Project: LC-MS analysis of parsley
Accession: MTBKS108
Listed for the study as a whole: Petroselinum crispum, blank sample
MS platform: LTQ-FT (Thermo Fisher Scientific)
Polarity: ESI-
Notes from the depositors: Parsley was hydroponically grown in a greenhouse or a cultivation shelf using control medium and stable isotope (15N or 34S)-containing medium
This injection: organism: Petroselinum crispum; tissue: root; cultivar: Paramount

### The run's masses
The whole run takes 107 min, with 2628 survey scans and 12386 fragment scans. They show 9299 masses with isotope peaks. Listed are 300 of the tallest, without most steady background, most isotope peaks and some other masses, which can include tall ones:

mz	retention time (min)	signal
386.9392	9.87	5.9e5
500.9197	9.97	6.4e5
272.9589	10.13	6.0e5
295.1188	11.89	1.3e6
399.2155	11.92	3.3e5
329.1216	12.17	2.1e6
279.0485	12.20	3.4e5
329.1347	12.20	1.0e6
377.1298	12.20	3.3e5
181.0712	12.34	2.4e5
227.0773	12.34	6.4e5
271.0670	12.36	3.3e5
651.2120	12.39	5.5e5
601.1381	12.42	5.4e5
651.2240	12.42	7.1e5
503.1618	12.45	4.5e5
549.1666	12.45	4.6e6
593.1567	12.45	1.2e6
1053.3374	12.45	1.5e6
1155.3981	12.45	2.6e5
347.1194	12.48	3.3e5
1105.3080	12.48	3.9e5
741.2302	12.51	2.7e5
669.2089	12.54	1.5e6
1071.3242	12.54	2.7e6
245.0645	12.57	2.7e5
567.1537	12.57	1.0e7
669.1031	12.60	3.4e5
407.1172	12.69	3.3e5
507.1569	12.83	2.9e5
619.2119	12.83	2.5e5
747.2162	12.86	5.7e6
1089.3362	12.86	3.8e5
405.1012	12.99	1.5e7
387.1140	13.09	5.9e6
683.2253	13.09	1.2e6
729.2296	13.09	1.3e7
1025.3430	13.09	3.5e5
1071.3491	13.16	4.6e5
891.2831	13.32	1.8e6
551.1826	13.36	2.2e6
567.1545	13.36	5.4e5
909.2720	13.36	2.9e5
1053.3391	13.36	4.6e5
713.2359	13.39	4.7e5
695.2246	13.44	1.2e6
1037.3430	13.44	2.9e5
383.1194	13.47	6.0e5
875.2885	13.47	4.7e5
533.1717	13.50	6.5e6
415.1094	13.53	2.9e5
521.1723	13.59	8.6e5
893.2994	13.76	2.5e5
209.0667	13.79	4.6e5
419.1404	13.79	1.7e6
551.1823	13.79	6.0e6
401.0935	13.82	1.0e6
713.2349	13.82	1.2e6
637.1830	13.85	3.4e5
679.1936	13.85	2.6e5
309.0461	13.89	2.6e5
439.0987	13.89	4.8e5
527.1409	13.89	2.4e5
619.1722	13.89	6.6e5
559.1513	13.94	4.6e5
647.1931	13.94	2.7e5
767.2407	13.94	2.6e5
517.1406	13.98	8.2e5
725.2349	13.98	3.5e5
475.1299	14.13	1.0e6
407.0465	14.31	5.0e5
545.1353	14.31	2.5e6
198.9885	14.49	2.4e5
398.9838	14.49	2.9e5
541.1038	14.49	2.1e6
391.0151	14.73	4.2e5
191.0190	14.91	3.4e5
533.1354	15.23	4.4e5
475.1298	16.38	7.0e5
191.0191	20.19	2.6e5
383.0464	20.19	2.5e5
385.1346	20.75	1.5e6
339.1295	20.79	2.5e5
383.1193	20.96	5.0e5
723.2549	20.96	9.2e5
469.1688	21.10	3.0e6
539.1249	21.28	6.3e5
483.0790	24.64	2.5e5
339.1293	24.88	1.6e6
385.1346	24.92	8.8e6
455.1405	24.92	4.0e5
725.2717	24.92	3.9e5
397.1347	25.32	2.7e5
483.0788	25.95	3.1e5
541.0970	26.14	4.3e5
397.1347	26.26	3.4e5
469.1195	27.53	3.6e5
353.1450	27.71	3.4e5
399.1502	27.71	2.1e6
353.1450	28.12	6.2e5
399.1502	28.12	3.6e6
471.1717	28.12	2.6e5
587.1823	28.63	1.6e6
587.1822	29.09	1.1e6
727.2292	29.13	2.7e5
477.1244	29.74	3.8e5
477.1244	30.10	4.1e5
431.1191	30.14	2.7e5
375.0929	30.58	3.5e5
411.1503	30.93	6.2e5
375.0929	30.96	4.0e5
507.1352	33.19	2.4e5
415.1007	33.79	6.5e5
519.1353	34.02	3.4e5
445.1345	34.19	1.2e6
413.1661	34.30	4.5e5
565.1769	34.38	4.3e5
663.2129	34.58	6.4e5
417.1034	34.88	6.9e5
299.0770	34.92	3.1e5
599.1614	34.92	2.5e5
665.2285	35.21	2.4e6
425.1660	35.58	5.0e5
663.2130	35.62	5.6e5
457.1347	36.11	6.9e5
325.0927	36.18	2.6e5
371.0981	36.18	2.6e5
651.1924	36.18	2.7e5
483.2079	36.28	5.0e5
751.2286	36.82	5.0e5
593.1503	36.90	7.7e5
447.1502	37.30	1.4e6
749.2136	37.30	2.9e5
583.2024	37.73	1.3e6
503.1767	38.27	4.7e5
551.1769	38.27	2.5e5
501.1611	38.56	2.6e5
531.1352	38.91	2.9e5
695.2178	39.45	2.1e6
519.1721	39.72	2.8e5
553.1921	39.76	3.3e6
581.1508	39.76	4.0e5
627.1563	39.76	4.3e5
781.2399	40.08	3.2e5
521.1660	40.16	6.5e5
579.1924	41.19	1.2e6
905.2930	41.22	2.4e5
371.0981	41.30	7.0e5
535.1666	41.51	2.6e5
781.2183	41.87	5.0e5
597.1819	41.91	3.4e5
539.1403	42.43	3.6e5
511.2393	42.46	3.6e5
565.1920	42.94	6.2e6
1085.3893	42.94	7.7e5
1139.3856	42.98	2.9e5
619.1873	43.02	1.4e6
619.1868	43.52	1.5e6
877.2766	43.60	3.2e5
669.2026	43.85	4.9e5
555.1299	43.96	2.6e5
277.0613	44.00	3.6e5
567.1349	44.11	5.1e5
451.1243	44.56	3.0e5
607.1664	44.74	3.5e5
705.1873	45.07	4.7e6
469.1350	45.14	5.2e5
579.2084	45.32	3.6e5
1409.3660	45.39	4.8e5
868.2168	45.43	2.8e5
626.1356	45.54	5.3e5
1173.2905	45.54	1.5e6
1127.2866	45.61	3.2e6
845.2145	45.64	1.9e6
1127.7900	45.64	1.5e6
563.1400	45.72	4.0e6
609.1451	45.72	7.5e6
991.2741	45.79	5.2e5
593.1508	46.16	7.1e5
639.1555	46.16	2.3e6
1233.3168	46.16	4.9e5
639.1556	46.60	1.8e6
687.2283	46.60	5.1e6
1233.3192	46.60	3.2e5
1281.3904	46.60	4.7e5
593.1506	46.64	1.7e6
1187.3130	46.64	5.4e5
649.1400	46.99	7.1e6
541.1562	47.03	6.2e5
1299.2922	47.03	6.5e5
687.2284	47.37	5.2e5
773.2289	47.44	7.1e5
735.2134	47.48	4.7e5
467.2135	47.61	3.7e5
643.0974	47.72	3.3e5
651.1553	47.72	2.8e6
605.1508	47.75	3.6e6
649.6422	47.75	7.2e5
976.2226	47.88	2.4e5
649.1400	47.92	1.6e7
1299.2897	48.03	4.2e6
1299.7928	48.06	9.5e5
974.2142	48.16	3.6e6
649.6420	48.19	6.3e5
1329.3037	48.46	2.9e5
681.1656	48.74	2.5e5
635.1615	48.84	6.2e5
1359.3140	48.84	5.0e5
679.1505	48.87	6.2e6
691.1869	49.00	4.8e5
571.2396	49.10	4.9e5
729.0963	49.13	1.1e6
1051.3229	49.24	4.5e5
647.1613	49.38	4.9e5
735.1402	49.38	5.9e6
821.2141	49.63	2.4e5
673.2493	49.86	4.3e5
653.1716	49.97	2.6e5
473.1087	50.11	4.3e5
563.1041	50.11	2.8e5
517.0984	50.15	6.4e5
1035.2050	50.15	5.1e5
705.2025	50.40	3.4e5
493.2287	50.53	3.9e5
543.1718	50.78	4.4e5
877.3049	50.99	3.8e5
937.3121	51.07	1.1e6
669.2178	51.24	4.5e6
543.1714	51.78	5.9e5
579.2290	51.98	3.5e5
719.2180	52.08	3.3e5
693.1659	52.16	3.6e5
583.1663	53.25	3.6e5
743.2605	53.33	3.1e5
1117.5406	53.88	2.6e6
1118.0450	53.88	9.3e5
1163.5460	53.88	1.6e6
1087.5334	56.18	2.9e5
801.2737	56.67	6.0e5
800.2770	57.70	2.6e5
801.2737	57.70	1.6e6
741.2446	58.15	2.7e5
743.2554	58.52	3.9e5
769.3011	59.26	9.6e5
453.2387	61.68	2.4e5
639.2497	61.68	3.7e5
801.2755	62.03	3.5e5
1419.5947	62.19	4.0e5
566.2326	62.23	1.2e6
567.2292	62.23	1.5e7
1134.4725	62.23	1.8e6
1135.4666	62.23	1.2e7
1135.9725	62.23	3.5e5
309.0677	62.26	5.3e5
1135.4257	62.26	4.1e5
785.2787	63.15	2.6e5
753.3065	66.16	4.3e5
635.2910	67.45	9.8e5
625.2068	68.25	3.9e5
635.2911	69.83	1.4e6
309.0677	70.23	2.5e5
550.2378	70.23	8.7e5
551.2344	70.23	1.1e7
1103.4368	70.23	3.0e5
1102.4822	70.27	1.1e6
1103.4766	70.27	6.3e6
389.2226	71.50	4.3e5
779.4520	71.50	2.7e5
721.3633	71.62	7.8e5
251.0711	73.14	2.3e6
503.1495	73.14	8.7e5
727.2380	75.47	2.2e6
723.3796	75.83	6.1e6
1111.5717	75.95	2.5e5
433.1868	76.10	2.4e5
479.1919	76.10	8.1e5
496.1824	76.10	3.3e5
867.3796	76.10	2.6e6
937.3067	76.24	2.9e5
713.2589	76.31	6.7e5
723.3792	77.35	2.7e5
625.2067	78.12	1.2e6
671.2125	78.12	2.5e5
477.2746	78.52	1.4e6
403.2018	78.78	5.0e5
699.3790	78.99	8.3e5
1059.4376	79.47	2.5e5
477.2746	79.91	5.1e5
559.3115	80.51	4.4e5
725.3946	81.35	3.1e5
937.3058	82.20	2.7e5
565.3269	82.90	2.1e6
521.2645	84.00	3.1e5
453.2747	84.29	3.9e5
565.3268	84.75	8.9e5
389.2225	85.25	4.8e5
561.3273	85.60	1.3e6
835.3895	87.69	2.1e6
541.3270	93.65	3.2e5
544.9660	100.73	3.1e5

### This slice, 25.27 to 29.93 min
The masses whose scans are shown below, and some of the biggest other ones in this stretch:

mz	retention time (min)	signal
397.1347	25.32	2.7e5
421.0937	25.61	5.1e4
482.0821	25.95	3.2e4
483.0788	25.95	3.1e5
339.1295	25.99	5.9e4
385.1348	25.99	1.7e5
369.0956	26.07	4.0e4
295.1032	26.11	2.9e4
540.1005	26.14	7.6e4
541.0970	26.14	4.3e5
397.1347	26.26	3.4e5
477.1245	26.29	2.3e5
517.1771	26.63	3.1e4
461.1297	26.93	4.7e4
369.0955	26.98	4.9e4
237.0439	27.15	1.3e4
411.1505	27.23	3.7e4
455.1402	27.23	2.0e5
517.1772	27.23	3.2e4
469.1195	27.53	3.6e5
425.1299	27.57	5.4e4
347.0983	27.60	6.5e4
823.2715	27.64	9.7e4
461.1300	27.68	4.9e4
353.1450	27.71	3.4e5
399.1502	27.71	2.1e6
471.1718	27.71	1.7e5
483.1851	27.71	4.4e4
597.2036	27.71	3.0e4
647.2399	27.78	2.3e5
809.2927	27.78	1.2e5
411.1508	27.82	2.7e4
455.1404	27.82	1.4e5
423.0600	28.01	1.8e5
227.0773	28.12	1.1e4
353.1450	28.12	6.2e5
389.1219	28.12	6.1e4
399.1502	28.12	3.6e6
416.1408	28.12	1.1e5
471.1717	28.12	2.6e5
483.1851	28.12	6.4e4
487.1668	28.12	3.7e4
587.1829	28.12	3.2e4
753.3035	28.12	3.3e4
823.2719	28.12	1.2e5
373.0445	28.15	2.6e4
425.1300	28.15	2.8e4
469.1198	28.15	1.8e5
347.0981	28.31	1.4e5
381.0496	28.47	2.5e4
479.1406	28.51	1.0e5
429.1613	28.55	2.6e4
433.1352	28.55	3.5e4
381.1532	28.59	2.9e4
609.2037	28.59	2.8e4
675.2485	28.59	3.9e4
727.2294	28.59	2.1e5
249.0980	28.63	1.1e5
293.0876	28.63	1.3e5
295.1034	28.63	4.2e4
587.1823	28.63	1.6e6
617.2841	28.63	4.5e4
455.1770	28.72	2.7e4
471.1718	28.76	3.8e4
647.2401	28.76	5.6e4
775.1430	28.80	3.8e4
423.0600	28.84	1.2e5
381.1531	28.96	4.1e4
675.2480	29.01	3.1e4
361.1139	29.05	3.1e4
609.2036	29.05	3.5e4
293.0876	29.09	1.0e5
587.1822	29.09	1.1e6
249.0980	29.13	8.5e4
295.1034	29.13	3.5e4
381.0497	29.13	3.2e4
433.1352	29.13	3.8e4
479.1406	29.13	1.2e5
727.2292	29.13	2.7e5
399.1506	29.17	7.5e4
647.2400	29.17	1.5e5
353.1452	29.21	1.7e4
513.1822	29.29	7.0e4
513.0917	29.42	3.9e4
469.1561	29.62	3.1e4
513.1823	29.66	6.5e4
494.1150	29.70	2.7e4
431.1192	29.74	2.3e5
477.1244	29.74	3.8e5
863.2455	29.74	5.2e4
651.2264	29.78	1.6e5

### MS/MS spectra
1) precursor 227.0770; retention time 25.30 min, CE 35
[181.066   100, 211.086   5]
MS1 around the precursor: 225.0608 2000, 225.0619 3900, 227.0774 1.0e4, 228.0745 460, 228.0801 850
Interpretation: Tentative composition C7H15O8-. Some main peaks are unassigned, so the spectrum may be mixed.

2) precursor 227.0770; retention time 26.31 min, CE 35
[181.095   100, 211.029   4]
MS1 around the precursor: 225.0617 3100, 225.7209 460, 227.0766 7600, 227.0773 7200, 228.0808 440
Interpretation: Tentative composition C7H15O8-. Another ion of the same compound would help confirm this. Some main peaks are unassigned, so the spectrum may be mixed.

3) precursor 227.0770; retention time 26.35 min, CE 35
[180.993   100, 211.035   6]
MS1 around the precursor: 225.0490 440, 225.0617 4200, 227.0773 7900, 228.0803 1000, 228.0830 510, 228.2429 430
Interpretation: Tentative composition C7H15O8-. Another ion of the same compound would help confirm this. Some main peaks are unassigned, so the spectrum may be mixed.

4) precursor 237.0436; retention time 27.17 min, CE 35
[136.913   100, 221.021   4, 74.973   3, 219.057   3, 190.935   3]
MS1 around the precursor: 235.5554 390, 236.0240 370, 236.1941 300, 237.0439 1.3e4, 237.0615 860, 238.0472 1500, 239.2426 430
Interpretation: Reads as inorganic or metal-containing ion. Estimated probability 0.65.

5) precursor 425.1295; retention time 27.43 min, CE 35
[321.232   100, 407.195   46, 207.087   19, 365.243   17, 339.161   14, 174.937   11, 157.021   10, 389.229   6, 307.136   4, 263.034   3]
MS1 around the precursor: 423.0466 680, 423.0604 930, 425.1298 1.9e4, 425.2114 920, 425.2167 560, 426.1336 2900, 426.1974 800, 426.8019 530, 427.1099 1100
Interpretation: Tentative composition C16H25O13-. Some main peaks are unassigned, so the spectrum may be mixed.

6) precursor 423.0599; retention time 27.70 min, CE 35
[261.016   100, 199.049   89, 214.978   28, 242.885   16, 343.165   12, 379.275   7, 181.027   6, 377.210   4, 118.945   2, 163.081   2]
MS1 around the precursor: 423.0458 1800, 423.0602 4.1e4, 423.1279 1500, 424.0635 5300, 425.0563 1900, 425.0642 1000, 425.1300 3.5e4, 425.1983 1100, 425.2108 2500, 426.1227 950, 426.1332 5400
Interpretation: Ranked ion formulas (unconfirmed): C18H16ClN2O8-, score 0.22. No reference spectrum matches.

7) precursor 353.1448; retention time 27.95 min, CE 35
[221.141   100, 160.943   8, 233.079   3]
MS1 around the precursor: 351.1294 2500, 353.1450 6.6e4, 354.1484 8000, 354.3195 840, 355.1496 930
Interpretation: Tentative composition C14H25O10-.

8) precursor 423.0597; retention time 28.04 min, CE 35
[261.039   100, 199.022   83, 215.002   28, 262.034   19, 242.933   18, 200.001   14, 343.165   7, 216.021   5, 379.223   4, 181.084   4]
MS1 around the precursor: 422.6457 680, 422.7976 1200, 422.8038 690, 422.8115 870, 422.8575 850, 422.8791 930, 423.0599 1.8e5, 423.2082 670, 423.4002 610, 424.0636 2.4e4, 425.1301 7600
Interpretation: No confident formula. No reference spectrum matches.

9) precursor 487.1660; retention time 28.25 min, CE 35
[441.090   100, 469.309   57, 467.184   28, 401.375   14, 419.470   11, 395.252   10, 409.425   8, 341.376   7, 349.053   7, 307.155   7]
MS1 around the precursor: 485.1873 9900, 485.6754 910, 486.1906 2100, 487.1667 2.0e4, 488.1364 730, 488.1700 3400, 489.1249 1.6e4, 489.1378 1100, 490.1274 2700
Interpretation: Tentative composition C18H31O15-. Some main peaks are unassigned, so the spectrum may be mixed.

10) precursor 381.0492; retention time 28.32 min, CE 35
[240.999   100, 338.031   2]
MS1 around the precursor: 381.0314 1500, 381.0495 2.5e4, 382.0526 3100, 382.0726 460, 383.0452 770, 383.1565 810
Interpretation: Ranked ion formulas (unconfirmed): C13H17O11S-, score 0.46; C16H14ClN2O7-, score 0.18. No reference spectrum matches.

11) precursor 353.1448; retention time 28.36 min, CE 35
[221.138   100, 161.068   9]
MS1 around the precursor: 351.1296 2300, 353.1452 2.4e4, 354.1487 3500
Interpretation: Tentative composition C14H25O10-. Estimated probability 0.75.
Peak formulas, by exact mass: 221.138 C10H21O5-

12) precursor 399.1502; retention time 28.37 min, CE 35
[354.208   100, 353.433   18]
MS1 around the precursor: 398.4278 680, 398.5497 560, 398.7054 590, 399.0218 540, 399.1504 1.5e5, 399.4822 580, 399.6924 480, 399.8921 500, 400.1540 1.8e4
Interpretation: This mass peaks at the same time as that of scan 7, and together they fit one molecule, C14H26O10, as [M-H]- there and [M+HCOO]- here. That would make the ion C15H27O12-.

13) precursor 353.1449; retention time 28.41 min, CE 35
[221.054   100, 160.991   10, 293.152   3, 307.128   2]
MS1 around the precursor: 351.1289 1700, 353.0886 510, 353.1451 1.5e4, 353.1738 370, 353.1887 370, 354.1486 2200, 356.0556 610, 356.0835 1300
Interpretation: Tentative composition C14H25O10-. This scan alone may not settle the call. Some main peaks are unassigned, so the spectrum may be mixed.

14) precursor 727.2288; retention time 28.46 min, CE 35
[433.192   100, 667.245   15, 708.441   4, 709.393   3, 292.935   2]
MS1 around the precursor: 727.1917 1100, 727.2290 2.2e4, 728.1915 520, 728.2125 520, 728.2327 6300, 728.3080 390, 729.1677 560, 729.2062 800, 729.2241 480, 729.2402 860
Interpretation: Ranked ion formulas (unconfirmed): C23H44N4O20P-, score 0.38. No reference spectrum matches.

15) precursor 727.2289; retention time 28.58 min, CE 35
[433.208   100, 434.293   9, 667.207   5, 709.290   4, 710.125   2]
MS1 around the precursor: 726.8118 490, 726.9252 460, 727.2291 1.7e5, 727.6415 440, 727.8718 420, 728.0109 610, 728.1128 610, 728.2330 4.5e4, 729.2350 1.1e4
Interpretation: Ranked ion formulas (unconfirmed): C23H44N4O20P-, score 0.51. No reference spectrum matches.

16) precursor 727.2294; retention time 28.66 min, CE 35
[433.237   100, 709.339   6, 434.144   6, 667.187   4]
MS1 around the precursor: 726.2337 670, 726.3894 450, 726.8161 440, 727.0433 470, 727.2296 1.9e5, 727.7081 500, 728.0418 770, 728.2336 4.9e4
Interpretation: Ranked ion formulas (unconfirmed): C23H44N4O20P-, score 0.77. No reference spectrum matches.

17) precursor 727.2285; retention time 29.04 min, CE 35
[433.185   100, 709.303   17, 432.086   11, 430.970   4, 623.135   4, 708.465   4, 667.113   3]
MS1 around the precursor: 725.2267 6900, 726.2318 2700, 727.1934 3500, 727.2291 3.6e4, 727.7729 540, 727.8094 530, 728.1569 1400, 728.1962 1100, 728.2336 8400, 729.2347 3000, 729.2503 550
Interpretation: Ranked ion formulas (unconfirmed): C23H44N4O20P-, score 0.46. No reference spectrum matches.

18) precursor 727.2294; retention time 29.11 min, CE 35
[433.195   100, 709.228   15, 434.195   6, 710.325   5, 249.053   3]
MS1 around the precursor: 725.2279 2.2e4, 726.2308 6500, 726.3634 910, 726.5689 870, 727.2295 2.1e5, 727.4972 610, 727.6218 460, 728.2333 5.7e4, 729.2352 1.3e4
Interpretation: Ranked ion formulas (unconfirmed): C23H44N4O20P-, score 0.59. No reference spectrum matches.

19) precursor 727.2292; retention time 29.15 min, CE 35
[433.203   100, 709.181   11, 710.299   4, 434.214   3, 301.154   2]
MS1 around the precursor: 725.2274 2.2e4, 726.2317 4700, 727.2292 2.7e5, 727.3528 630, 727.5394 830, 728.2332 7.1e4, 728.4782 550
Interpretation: Ranked ion formulas (unconfirmed): C23H44N4O20P-, score 0.63. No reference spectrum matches.

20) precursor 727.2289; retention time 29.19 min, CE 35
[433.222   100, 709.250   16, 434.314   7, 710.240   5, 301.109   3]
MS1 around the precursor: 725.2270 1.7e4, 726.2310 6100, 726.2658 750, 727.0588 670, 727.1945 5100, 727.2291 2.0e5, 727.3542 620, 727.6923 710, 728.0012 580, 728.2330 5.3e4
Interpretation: Ranked ion formulas (unconfirmed): C23H44N4O20P-, score 0.74. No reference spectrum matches.

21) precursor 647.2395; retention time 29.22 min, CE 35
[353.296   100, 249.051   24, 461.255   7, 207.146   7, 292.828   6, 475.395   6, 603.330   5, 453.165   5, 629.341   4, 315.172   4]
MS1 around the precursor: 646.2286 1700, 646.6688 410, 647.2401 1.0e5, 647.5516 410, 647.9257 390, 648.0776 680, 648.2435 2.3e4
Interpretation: Ranked ion formulas (unconfirmed): C30H39N4O10S-, score 0.13. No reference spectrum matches.

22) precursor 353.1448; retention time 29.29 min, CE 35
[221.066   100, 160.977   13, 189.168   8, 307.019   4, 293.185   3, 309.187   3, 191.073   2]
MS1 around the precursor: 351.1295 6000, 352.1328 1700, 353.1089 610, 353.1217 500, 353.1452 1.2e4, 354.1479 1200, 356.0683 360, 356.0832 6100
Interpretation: Tentative composition C14H25O10-. Estimated probability 0.68.
Peak formulas, by exact mass: 221.066 C8H13O7-

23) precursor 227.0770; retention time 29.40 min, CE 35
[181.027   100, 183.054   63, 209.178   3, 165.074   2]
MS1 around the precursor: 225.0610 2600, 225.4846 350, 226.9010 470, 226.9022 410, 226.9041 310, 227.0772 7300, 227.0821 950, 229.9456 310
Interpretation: Tentative composition C7H15O8-. Another ion of the same compound would help confirm this. Some main peaks are unassigned, so the spectrum may be mixed.

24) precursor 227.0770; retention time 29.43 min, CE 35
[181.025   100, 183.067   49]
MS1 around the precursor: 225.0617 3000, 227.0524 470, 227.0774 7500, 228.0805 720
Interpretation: Tentative composition C7H15O8-. Another ion of the same compound would help confirm this. Some main peaks are unassigned, so the spectrum may be mixed.

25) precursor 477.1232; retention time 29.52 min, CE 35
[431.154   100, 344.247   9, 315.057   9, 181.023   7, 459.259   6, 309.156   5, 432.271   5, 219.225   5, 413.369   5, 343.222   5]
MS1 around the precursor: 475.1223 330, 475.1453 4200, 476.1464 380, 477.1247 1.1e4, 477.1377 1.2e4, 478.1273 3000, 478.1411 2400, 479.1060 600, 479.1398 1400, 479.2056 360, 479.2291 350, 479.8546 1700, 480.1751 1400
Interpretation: Tentative composition C19H25O14-. This scan alone may not settle the call. Some main peaks are unassigned, so the spectrum may be mixed. The spectrum may be mixed.

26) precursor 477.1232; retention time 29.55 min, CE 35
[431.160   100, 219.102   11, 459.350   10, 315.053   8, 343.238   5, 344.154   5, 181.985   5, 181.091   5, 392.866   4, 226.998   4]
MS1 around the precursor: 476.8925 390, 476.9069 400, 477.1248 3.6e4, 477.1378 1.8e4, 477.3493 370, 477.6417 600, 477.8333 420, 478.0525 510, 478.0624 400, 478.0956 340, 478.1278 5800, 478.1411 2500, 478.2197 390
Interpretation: Tentative composition C19H25O14-. This scan alone may not settle the call. Some main peaks are unassigned, so the spectrum may be mixed.

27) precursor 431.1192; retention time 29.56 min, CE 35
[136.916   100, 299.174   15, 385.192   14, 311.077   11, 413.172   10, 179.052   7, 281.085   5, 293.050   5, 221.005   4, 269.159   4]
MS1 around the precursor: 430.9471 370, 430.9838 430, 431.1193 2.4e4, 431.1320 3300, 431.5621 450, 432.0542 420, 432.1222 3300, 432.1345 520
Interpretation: Comes out with scan 25, and the two masses fit one molecule, C18H24O12, as [M+HCOO]- there and [M-H]- here. The ion is then C18H23O12-.

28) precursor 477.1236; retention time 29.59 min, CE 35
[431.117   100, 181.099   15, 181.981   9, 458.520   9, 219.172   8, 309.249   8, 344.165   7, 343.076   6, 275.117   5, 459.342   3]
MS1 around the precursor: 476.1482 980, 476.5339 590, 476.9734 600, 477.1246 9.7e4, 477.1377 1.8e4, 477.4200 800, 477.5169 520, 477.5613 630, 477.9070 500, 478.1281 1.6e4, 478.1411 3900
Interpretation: Tentative composition C19H25O14-. This scan alone may not settle the call.

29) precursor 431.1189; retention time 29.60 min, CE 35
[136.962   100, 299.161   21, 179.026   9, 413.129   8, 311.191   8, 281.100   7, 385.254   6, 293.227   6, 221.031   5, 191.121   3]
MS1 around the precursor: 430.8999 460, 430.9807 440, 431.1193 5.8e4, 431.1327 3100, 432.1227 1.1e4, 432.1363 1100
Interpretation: Comes out with scan 25, and the two masses fit one molecule, C18H24O12, as [M+HCOO]- there and [M-H]- here. So this ion is probably C18H23O12-.

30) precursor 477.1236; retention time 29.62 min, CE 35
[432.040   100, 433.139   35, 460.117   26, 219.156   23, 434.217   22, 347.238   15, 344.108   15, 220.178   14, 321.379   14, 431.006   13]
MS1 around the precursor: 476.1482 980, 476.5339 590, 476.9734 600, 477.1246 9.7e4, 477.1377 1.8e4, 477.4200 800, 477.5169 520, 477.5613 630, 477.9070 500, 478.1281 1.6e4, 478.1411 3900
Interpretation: Tentative composition C19H25O14-. This scan alone may not settle the call. Some main peaks are unassigned, so the spectrum may be mixed.

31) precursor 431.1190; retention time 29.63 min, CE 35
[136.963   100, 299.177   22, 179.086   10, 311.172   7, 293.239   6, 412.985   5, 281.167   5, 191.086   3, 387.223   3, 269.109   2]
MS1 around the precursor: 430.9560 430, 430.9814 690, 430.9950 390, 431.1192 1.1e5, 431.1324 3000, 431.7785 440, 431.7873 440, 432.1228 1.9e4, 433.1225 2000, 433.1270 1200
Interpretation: Appears at about the same time as scan 25, and the two masses fit one molecule, C18H24O12, as [M+HCOO]- there and [M-H]- here. That would make the ion C18H23O12-.

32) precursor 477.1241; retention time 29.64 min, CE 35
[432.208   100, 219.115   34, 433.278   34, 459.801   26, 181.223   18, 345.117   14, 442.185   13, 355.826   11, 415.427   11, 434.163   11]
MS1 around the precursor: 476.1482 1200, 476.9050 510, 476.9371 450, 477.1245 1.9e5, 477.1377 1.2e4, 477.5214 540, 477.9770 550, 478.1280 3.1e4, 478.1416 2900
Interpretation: Tentative composition C19H25O14-. This scan alone may not settle the call. Some main peaks are unassigned, so the spectrum may be mixed.

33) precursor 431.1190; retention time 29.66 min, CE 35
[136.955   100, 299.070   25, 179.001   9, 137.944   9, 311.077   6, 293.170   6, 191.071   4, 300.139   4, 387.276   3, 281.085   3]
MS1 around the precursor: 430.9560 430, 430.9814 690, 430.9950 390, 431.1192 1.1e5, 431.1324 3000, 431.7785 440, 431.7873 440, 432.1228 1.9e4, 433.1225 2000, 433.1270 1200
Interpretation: Appears at about the same time as scan 25, and the two masses fit one molecule, C18H24O12, as [M+HCOO]- there and [M-H]- here. That would make the ion C18H23O12-.

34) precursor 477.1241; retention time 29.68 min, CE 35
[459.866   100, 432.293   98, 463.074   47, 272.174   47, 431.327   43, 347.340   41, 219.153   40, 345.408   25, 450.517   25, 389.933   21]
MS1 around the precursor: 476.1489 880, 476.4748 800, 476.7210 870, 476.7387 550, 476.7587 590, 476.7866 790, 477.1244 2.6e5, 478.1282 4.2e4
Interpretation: Tentative composition C19H25O14-. This scan alone may not settle the call. Some main peaks are unassigned, so the spectrum may be mixed.

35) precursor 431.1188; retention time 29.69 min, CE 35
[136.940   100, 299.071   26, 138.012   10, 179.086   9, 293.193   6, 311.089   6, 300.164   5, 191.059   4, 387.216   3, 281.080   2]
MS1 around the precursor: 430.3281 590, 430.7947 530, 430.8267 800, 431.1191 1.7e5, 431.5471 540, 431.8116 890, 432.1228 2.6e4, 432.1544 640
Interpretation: Elutes with scan 25, and together they fit one molecule, C18H24O12, as [M+HCOO]- there and [M-H]- here. So this ion is probably C18H23O12-.

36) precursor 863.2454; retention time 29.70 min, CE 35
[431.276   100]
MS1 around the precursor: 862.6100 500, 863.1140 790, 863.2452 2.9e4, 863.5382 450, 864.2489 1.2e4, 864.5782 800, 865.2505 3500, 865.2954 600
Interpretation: Tentative composition C36H47O24-. Estimated probability 0.71.

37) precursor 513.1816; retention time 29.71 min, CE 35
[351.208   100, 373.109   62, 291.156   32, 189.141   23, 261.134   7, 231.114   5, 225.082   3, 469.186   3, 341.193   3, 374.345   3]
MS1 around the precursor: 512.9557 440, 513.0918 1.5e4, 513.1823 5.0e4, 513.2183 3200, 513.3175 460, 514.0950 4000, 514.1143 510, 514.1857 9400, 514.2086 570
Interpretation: Ranked ion formulas (unconfirmed): C28H28F3N2O2S-, score 0.55. If right, neutral C28H29F3N2O2S, [M-H]-. If C28H28F3N2O2S-: assigned product ions: 373.109 C21H19F2O2S-, 351.208 C22H27N2O2-, 261.134 C13H22FO2S-, 231.114 C13H15N2O2-, 189.141 C9H18FN2O-. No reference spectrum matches.

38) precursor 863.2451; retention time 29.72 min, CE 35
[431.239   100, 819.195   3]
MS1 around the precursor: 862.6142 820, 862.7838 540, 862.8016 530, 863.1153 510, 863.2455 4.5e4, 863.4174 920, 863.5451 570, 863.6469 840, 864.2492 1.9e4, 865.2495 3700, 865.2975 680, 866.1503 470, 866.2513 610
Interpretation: Tentative composition C36H47O24-. This scan alone may not settle the call. Estimated probability 0.70.
Peak formulas, by exact mass: 431.239 C32H31O-

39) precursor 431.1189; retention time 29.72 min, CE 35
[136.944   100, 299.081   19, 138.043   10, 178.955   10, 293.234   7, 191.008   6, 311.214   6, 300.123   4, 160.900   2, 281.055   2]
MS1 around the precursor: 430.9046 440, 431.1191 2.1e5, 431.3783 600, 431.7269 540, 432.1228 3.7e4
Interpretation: This mass peaks at the same time as that of scan 25, and the two masses fit one molecule, C18H24O12, as [M+HCOO]- there and [M-H]- here. So this ion is probably C18H23O12-.

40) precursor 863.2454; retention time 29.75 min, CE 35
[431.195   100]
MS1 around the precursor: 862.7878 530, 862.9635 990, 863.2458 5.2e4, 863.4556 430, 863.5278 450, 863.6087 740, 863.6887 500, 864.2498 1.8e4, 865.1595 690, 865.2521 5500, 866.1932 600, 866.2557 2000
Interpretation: Tentative composition C36H47O24-. This scan alone may not settle the call.

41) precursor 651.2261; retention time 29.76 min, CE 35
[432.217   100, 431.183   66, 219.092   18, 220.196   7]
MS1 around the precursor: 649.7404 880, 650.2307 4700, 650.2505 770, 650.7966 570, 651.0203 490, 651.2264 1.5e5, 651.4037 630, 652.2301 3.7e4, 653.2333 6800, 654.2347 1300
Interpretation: Ranked ion formulas (unconfirmed): C25H40N4O14P-, score 0.26; C35H41O8P2-, score 0.09. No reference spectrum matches.

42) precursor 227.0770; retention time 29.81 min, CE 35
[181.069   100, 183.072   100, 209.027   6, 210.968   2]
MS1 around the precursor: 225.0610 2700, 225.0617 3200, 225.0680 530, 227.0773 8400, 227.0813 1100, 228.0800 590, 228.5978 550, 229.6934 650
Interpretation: Tentative composition C7H15O8-.

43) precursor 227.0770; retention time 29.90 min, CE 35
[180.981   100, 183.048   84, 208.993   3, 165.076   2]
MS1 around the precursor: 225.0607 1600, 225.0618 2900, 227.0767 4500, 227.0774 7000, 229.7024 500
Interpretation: Tentative composition C7H15O8-. Some main peaks are unassigned, so the spectrum may be mixed.

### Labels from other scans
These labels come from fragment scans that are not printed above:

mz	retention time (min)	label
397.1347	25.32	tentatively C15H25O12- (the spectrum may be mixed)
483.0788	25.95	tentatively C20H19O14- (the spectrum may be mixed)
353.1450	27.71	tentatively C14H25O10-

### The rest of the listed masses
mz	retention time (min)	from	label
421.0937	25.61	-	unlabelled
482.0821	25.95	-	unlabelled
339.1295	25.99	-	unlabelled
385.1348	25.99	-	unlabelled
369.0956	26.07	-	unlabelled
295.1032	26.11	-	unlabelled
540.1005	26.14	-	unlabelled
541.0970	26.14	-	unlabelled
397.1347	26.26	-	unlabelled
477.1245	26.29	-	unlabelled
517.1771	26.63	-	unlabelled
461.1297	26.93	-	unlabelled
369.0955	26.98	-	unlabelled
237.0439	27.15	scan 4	probably an inorganic or metal-containing ion
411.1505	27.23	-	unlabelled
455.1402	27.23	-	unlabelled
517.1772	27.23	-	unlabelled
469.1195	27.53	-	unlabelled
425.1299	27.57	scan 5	tentatively C16H25O13- (the spectrum may be mixed)
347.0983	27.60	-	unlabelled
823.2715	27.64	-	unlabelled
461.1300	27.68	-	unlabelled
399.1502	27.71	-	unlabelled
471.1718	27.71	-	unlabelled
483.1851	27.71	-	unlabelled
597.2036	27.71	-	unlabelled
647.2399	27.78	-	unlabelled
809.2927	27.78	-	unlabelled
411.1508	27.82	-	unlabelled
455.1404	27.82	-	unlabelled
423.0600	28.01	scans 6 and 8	unlabelled
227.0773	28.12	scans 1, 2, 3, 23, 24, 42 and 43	tentatively C7H15O8- (the spectrum may be mixed)
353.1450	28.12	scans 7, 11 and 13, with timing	probably [M-H]- of the molecule that gives 399.1502 (tentatively C14H26O10)
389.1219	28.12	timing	probably [M+Cl]- of the molecule that gives 399.1502 (tentatively C14H26O10)
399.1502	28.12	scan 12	tentatively C15H27O12- (the spectrum may be mixed), which with 353.1450, 389.1219 and 416.1408 fits [M+HCOO]- of C14H26O10
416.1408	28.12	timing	probably [M+NO3]- of the molecule that gives 399.1502 (tentatively C14H26O10)
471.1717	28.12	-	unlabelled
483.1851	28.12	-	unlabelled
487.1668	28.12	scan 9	tentatively C18H31O15- (the spectrum may be mixed)
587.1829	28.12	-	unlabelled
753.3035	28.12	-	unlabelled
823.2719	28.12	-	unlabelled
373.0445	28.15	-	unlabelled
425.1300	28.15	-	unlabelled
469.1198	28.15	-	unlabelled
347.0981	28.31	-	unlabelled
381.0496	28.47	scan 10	unlabelled
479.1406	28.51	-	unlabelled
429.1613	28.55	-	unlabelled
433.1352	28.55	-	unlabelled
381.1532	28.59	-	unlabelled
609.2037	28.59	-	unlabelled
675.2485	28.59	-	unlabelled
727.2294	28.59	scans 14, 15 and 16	unlabelled
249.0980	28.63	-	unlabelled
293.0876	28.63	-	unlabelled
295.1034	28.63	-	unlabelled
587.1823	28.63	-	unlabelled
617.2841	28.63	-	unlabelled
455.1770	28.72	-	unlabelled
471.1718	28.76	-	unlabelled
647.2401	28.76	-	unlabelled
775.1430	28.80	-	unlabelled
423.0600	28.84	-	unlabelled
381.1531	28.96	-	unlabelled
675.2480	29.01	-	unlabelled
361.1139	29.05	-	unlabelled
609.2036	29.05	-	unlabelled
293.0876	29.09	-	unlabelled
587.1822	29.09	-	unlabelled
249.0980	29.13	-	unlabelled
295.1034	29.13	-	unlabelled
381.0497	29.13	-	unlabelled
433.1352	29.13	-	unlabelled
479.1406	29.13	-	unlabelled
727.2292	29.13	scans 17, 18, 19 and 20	unlabelled
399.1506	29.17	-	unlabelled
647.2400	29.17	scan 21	unlabelled
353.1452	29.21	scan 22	tentatively C14H25O10-
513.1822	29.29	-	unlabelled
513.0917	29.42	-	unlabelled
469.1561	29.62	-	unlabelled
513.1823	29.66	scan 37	unlabelled
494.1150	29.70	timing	probably [M+NO3]- of the molecule that gives 477.1244 (tentatively C18H24O12)
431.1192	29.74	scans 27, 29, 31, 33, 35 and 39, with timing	probably [M-H]- of the molecule that gives 477.1244 (tentatively C18H24O12)
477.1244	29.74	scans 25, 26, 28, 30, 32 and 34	tentatively C19H25O14- (the spectrum may be mixed), which with 431.1192 and 494.1150 fits [M+HCOO]- of C18H24O12
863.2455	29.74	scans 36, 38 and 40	tentatively C36H47O24-
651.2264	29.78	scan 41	unlabelled

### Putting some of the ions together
- At 28.12 min, 4 masses probably come from one molecule, C14H26O10: 399.1502 [M+HCOO]-, 353.1450 [M-H]-, 389.1219 [M+Cl]- and 416.1408 [M+NO3]-.
- At 29.74 min, 3 masses probably come from one molecule, C18H24O12: 477.1244 [M+HCOO]-, 431.1192 [M-H]- and 494.1150 [M+NO3]-.